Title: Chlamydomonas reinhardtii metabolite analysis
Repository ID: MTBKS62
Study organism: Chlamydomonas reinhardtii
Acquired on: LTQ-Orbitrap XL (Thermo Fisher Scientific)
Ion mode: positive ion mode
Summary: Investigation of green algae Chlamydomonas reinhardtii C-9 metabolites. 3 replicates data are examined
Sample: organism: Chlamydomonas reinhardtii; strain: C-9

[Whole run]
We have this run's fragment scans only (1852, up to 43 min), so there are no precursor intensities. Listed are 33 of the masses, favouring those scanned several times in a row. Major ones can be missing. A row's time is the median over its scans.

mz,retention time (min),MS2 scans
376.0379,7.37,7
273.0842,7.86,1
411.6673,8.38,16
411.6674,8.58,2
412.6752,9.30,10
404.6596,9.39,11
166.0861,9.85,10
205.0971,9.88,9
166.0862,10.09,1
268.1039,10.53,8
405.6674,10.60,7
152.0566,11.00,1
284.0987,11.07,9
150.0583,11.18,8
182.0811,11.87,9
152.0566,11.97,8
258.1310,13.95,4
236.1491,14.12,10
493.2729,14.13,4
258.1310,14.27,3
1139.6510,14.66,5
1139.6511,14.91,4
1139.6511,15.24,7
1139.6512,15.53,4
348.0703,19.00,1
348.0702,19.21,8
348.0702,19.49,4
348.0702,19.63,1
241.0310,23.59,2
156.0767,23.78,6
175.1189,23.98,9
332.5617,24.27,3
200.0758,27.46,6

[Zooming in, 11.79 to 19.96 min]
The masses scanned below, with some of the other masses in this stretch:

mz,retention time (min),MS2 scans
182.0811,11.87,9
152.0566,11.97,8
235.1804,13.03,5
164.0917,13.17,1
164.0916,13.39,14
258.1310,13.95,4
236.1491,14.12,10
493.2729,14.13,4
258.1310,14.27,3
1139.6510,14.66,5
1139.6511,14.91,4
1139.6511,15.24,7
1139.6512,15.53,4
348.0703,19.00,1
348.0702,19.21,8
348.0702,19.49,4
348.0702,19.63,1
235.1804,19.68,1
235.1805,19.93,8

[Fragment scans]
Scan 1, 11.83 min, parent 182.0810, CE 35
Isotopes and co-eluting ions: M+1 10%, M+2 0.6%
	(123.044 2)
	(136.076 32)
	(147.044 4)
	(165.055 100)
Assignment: Ion C9H12NO3+, likely [M+H]+ of C9H11NO3; structure open.
Candidates for C9H11NO3 [M+H]+, with the chance of each:
- Tyrosine, NC(Cc1ccc(O)cc1)C(=O)O 34%
- something else 66%
Annotated peaks:
- 165.055 C9H9O3+ loss of NH3
- 136.076 C8H10NO+ loss of CH2O2

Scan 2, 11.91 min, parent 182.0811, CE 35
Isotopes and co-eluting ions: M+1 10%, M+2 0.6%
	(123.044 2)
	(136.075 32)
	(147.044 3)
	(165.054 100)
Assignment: Ion C9H12NO3+, likely [M+H]+ of C9H11NO3; structure open.
Candidates for C9H11NO3 [M+H]+, with the chance of each:
- Tyrosine, NC(Cc1ccc(O)cc1)C(=O)O 34%
- something else 66%
Annotated peaks:
- 165.054 C9H9O3+ loss of NH3
- 136.075 C8H10NO+ loss of CH2O2

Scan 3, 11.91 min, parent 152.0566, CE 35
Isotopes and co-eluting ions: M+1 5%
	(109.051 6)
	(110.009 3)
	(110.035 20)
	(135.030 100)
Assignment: Composition C5H6N5O+; not identified further. Likely class: Imidazopyrimidines.
Annotated peaks:
- 135.030 C5H3N4O+ loss of NH3
- 110.035 C4H4N3O+ loss of CH2N2
- 109.051 C4H5N4+ loss of HNCO

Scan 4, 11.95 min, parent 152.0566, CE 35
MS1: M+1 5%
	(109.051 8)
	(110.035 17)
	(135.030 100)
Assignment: Composition C5H6N5O+; not identified further. Likely class: Imidazopyrimidines.
Annotated peaks:
- 135.030 C5H3N4O+ loss of NH3
- 110.035 C4H4N3O+ loss of CH2N2
- 109.051 C4H5N4+ loss of HNCO

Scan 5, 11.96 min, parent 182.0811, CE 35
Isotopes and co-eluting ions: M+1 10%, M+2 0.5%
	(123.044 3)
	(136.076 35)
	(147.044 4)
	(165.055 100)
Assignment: Ion C9H12NO3+, likely [M+H]+ of C9H11NO3; structure open.
Candidates for C9H11NO3 [M+H]+, with the chance of each:
- Tyrosine, NC(Cc1ccc(O)cc1)C(=O)O 34%
- 2-[(2-hydroxyphenyl)methylamino]acetic acid, O=C(O)CNCc1ccccc1O 3%
- something else 63%
Annotated peaks:
- 165.055 C9H9O3+ loss of NH3
- 147.044 C9H7O2+ loss of H2O + NH3
- 136.076 C8H10NO+ loss of CH2O2

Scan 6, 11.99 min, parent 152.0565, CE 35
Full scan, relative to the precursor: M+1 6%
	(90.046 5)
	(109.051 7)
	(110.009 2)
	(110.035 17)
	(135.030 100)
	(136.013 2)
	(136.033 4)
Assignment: Composition C5H6N5O+; not identified further.
Annotated peaks:
- 135.030 C5H3N4O+ loss of NH3
- 110.035 C4H4N3O+ loss of CH2N2
- 109.051 C4H5N4+ loss of HNCO

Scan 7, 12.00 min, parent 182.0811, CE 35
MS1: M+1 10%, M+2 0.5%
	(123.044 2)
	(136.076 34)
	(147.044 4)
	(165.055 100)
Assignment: Ion C9H12NO3+, likely [M+H]+ of C9H11NO3; structure open.
Candidates for C9H11NO3 [M+H]+, with the chance of each:
- Tyrosine, NC(Cc1ccc(O)cc1)C(=O)O 34%
- something else 66%
Annotated peaks:
- 165.055 C9H9O3+ loss of NH3
- 136.076 C8H10NO+ loss of CH2O2

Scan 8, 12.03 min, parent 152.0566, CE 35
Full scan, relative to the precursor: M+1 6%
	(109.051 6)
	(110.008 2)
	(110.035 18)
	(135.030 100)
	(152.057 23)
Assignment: Composition C5H6N5O+; not identified further. Likely class: Imidazopyrimidines.
Annotated peaks:
- 152.057 C5H6N5O+ precursor
- 135.030 C5H3N4O+ loss of NH3
- 110.035 C4H4N3O+ loss of CH2N2
- 109.051 C4H5N4+ loss of HNCO

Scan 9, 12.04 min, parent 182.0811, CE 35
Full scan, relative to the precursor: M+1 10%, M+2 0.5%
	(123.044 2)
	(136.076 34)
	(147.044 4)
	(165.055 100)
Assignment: Ion C9H12NO3+, likely [M+H]+ of C9H11NO3; structure open.
Candidates for C9H11NO3 [M+H]+, with the chance of each:
- Tyrosine, NC(Cc1ccc(O)cc1)C(=O)O 34%
- something else 66%
Annotated peaks:
- 165.055 C9H9O3+ loss of NH3
- 136.076 C8H10NO+ loss of CH2O2

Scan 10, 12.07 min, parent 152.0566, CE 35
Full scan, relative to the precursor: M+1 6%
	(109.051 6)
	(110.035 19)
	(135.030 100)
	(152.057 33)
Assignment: Composition C5H6N5O+; not identified further. Likely class: Imidazopyrimidines.
Annotated peaks:
- 152.057 C5H6N5O+ precursor
- 135.030 C5H3N4O+ loss of NH3
- 110.035 C4H4N3O+ loss of CH2N2
- 109.051 C4H5N4+ loss of HNCO

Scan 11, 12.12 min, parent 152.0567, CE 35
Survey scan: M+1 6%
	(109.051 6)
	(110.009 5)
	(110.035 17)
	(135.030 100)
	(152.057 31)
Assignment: Composition C5H6N5O+; not identified further. Likely class: Imidazopyrimidines.
Annotated peaks:
- 152.057 C5H6N5O+ precursor
- 135.030 C5H3N4O+ loss of NH3
- 110.035 C4H4N3O+ loss of CH2N2
- 109.051 C4H5N4+ loss of HNCO

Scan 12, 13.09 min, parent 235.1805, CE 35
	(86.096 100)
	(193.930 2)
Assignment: Ion C14H23N2O+, likely [M+H]+ of C14H22N2O; structure open.
Annotated peaks:
- 86.096 C5H12N+

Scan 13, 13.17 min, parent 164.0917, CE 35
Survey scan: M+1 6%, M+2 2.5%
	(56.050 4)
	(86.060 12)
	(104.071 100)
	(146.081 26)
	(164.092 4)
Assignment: Ion C6H14NO4+, likely [M+H]+ of C6H13NO4; structure open. Likely class: Carboxylic acids and derivatives.
Candidates for C6H13NO4 [M+H]+, with the chance of each:
- 3-(2,3-dihydroxypropylamino)propanoic acid, O=C(O)CCNCC(O)CO 15%
- [bis(2-hydroxyethyl)amino] acetate, CC(=O)ON(CCO)CCO 8%
- something else 77%
Annotated peaks:
- 164.092 C6H14NO4+ precursor
- 146.081 C6H12NO3+ loss of H2O
- 104.071 C4H10NO2+ loss of C2H4O2
- 86.060 C4H8NO+ loss of C2H6O3

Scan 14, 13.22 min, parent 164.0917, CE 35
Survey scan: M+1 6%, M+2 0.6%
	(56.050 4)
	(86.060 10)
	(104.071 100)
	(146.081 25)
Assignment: Ion C6H14NO4+, likely [M+H]+ of C6H13NO4; structure open. Likely class: Carboxylic acids and derivatives.
Candidates for C6H13NO4 [M+H]+, with the chance of each:
- 3-(2,3-dihydroxypropylamino)propanoic acid, O=C(O)CCNCC(O)CO 15%
- [bis(2-hydroxyethyl)amino] acetate, CC(=O)ON(CCO)CCO 8%
- something else 77%
Annotated peaks:
- 146.081 C6H12NO3+ loss of H2O
- 104.071 C4H10NO2+ loss of C2H4O2
- 86.060 C4H8NO+ loss of C2H6O3

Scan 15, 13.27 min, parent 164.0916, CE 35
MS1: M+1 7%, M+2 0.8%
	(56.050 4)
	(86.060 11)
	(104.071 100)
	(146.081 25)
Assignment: Ion C6H14NO4+, likely [M+H]+ of C6H13NO4; structure open. Likely class: Carboxylic acids and derivatives.
Candidates for C6H13NO4 [M+H]+, with the chance of each:
- 3-(2,3-dihydroxypropylamino)propanoic acid, O=C(O)CCNCC(O)CO 15%
- [bis(2-hydroxyethyl)amino] acetate, CC(=O)ON(CCO)CCO 8%
- something else 77%
Annotated peaks:
- 146.081 C6H12NO3+ loss of H2O
- 104.071 C4H10NO2+ loss of C2H4O2
- 86.060 C4H8NO+ loss of C2H6O3

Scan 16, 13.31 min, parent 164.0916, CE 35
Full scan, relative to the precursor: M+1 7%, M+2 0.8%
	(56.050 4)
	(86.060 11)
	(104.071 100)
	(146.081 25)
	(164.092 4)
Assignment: Ion C6H14NO4+, likely [M+H]+ of C6H13NO4; structure open. Likely class: Carboxylic acids and derivatives.
Candidates for C6H13NO4 [M+H]+, with the chance of each:
- 3-(2,3-dihydroxypropylamino)propanoic acid, O=C(O)CCNCC(O)CO 15%
- [bis(2-hydroxyethyl)amino] acetate, CC(=O)ON(CCO)CCO 8%
- something else 77%
Annotated peaks:
- 164.092 C6H14NO4+ precursor
- 146.081 C6H12NO3+ loss of H2O
- 104.071 C4H10NO2+ loss of C2H4O2
- 86.060 C4H8NO+ loss of C2H6O3

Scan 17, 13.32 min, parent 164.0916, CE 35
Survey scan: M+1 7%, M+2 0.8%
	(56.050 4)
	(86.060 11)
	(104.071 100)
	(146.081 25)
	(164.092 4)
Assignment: Ion C6H14NO4+, likely [M+H]+ of C6H13NO4; structure open. Likely class: Carboxylic acids and derivatives.
Candidates for C6H13NO4 [M+H]+, with the chance of each:
- 3-(2,3-dihydroxypropylamino)propanoic acid, O=C(O)CCNCC(O)CO 15%
- [bis(2-hydroxyethyl)amino] acetate, CC(=O)ON(CCO)CCO 8%
- something else 77%
Annotated peaks:
- 164.092 C6H14NO4+ precursor
- 146.081 C6H12NO3+ loss of H2O
- 104.071 C4H10NO2+ loss of C2H4O2
- 86.060 C4H8NO+ loss of C2H6O3

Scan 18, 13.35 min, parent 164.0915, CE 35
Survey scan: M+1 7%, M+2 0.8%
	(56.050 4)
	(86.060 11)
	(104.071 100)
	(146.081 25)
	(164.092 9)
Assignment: Ion C6H14NO4+, likely [M+H]+ of C6H13NO4; structure open. Likely class: Carboxylic acids and derivatives.
Candidates for C6H13NO4 [M+H]+, with the chance of each:
- 3-(2,3-dihydroxypropylamino)propanoic acid, O=C(O)CCNCC(O)CO 15%
- [bis(2-hydroxyethyl)amino] acetate, CC(=O)ON(CCO)CCO 8%
- something else 77%
Annotated peaks:
- 164.092 C6H14NO4+ precursor
- 146.081 C6H12NO3+ loss of H2O
- 104.071 C4H10NO2+ loss of C2H4O2
- 86.060 C4H8NO+ loss of C2H6O3

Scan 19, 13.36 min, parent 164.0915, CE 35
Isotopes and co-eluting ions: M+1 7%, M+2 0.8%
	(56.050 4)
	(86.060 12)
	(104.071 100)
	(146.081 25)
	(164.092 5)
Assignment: Ion C6H14NO4+, likely [M+H]+ of C6H13NO4; structure open. Likely class: Carboxylic acids and derivatives.
Candidates for C6H13NO4 [M+H]+, with the chance of each:
- 3-(2,3-dihydroxypropylamino)propanoic acid, O=C(O)CCNCC(O)CO 15%
- [bis(2-hydroxyethyl)amino] acetate, CC(=O)ON(CCO)CCO 8%
- something else 77%
Annotated peaks:
- 164.092 C6H14NO4+ precursor
- 146.081 C6H12NO3+ loss of H2O
- 104.071 C4H10NO2+ loss of C2H4O2
- 86.060 C4H8NO+ loss of C2H6O3

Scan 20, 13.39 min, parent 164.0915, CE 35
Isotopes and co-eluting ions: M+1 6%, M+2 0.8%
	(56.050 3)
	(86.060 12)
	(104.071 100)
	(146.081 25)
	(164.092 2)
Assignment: Ion C6H14NO4+, likely [M+H]+ of C6H13NO4; structure open. Likely class: Carboxylic acids and derivatives.
Candidates for C6H13NO4 [M+H]+, with the chance of each:
- 3-(2,3-dihydroxypropylamino)propanoic acid, O=C(O)CCNCC(O)CO 15%
- [bis(2-hydroxyethyl)amino] acetate, CC(=O)ON(CCO)CCO 8%
- something else 77%
Annotated peaks:
- 164.092 C6H14NO4+ precursor
- 146.081 C6H12NO3+ loss of H2O
- 104.071 C4H10NO2+ loss of C2H4O2
- 86.060 C4H8NO+ loss of C2H6O3

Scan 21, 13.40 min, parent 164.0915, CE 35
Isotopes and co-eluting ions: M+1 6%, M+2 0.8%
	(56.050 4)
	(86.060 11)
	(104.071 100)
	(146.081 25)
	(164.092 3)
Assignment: Ion C6H14NO4+, likely [M+H]+ of C6H13NO4; structure open. Likely class: Carboxylic acids and derivatives.
Candidates for C6H13NO4 [M+H]+, with the chance of each:
- 3-(2,3-dihydroxypropylamino)propanoic acid, O=C(O)CCNCC(O)CO 15%
- [bis(2-hydroxyethyl)amino] acetate, CC(=O)ON(CCO)CCO 8%
- something else 77%
Annotated peaks:
- 164.092 C6H14NO4+ precursor
- 146.081 C6H12NO3+ loss of H2O
- 104.071 C4H10NO2+ loss of C2H4O2
- 86.060 C4H8NO+ loss of C2H6O3

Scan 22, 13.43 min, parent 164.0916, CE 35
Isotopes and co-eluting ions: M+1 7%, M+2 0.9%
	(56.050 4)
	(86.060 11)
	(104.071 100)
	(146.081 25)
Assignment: Ion C6H14NO4+, likely [M+H]+ of C6H13NO4; structure open. Likely class: Carboxylic acids and derivatives.
Candidates for C6H13NO4 [M+H]+, with the chance of each:
- 3-(2,3-dihydroxypropylamino)propanoic acid, O=C(O)CCNCC(O)CO 15%
- [bis(2-hydroxyethyl)amino] acetate, CC(=O)ON(CCO)CCO 8%
- something else 77%
Annotated peaks:
- 146.081 C6H12NO3+ loss of H2O
- 104.071 C4H10NO2+ loss of C2H4O2
- 86.060 C4H8NO+ loss of C2H6O3

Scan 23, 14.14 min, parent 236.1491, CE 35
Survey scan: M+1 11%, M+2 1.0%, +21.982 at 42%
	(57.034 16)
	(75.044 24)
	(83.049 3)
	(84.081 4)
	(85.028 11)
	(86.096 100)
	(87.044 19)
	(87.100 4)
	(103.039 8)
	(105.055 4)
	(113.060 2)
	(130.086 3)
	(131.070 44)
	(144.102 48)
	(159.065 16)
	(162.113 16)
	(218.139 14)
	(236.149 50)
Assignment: Best ion formula, uncertain: C10H22NO5+.
Candidates for C10H21NO5 [M+H]+, with the chance of each:
- C[N+](C)(C)C(CCOCC(O)CO)C(=O)[O-] 24%
- something else 76%
Annotated peaks:
- 236.149 C10H22NO5+ precursor
- 218.139 C10H20NO4+ loss of H2O
- 162.113 C7H16NO3+ loss of C3H6O2
- 159.065 C7H11O4+
- 144.102 C7H14NO2+ loss of C3H8O3
- 131.070 C6H11O3+
- 105.055 C4H9O3+
- 103.039 C4H7O3+
- 87.044 C4H7O2+
- 86.096 C5H12N+
- 85.028 C4H5O2+
- 75.044 C3H7O2+
- 57.034 C3H5O+

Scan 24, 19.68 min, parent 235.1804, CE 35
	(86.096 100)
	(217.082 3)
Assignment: Ion C14H23N2O+, likely [M+H]+ of C14H22N2O; structure open.
Annotated peaks:
- 86.096 C5H12N+

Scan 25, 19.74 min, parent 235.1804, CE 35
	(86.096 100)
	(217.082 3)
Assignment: Ion C14H23N2O+, likely [M+H]+ of C14H22N2O; structure open.
Annotated peaks:
- 86.096 C5H12N+

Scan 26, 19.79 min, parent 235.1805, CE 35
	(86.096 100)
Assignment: Ion C14H23N2O+, likely [M+H]+ of C14H22N2O; structure open.
Annotated peaks:
- 86.096 C5H12N+

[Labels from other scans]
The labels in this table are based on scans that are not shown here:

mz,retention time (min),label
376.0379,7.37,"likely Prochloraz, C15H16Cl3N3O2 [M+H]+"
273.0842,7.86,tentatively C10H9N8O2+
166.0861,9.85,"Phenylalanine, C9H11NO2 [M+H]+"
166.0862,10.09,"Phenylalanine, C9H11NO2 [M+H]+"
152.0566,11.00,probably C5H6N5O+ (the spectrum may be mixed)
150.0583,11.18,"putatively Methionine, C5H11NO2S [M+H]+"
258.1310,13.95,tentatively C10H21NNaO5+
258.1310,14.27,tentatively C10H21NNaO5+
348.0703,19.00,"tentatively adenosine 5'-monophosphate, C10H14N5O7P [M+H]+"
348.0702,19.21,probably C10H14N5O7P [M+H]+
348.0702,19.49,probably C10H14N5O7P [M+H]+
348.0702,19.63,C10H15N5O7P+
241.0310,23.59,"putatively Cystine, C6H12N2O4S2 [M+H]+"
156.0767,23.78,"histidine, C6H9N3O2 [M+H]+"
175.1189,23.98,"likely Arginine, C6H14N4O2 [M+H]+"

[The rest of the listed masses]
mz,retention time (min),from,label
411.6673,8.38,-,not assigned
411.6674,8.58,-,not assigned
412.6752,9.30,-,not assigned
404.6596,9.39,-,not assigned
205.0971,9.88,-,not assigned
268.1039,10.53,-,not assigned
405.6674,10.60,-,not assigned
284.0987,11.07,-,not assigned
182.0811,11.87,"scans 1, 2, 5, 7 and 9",probably C9H11NO3 [M+H]+
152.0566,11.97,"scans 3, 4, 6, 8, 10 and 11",C5H6N5O+
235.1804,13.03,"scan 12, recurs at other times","probably C14H22N2O [M+H]+ (perhaps background, or a peak's tail)"
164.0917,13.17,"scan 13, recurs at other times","probably C6H13NO4 [M+H]+ (perhaps background, or a peak's tail)"
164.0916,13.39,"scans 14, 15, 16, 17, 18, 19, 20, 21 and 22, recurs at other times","probably C6H13NO4 [M+H]+ (perhaps background, or a peak's tail)"
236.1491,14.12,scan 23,tentatively C10H22NO5+
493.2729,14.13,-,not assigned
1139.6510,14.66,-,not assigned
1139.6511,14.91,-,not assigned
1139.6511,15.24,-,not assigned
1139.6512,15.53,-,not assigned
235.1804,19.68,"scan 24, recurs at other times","probably C14H22N2O [M+H]+ (perhaps background, or a peak's tail)"
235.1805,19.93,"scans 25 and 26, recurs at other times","probably C14H22N2O [M+H]+ (perhaps background, or a peak's tail)"
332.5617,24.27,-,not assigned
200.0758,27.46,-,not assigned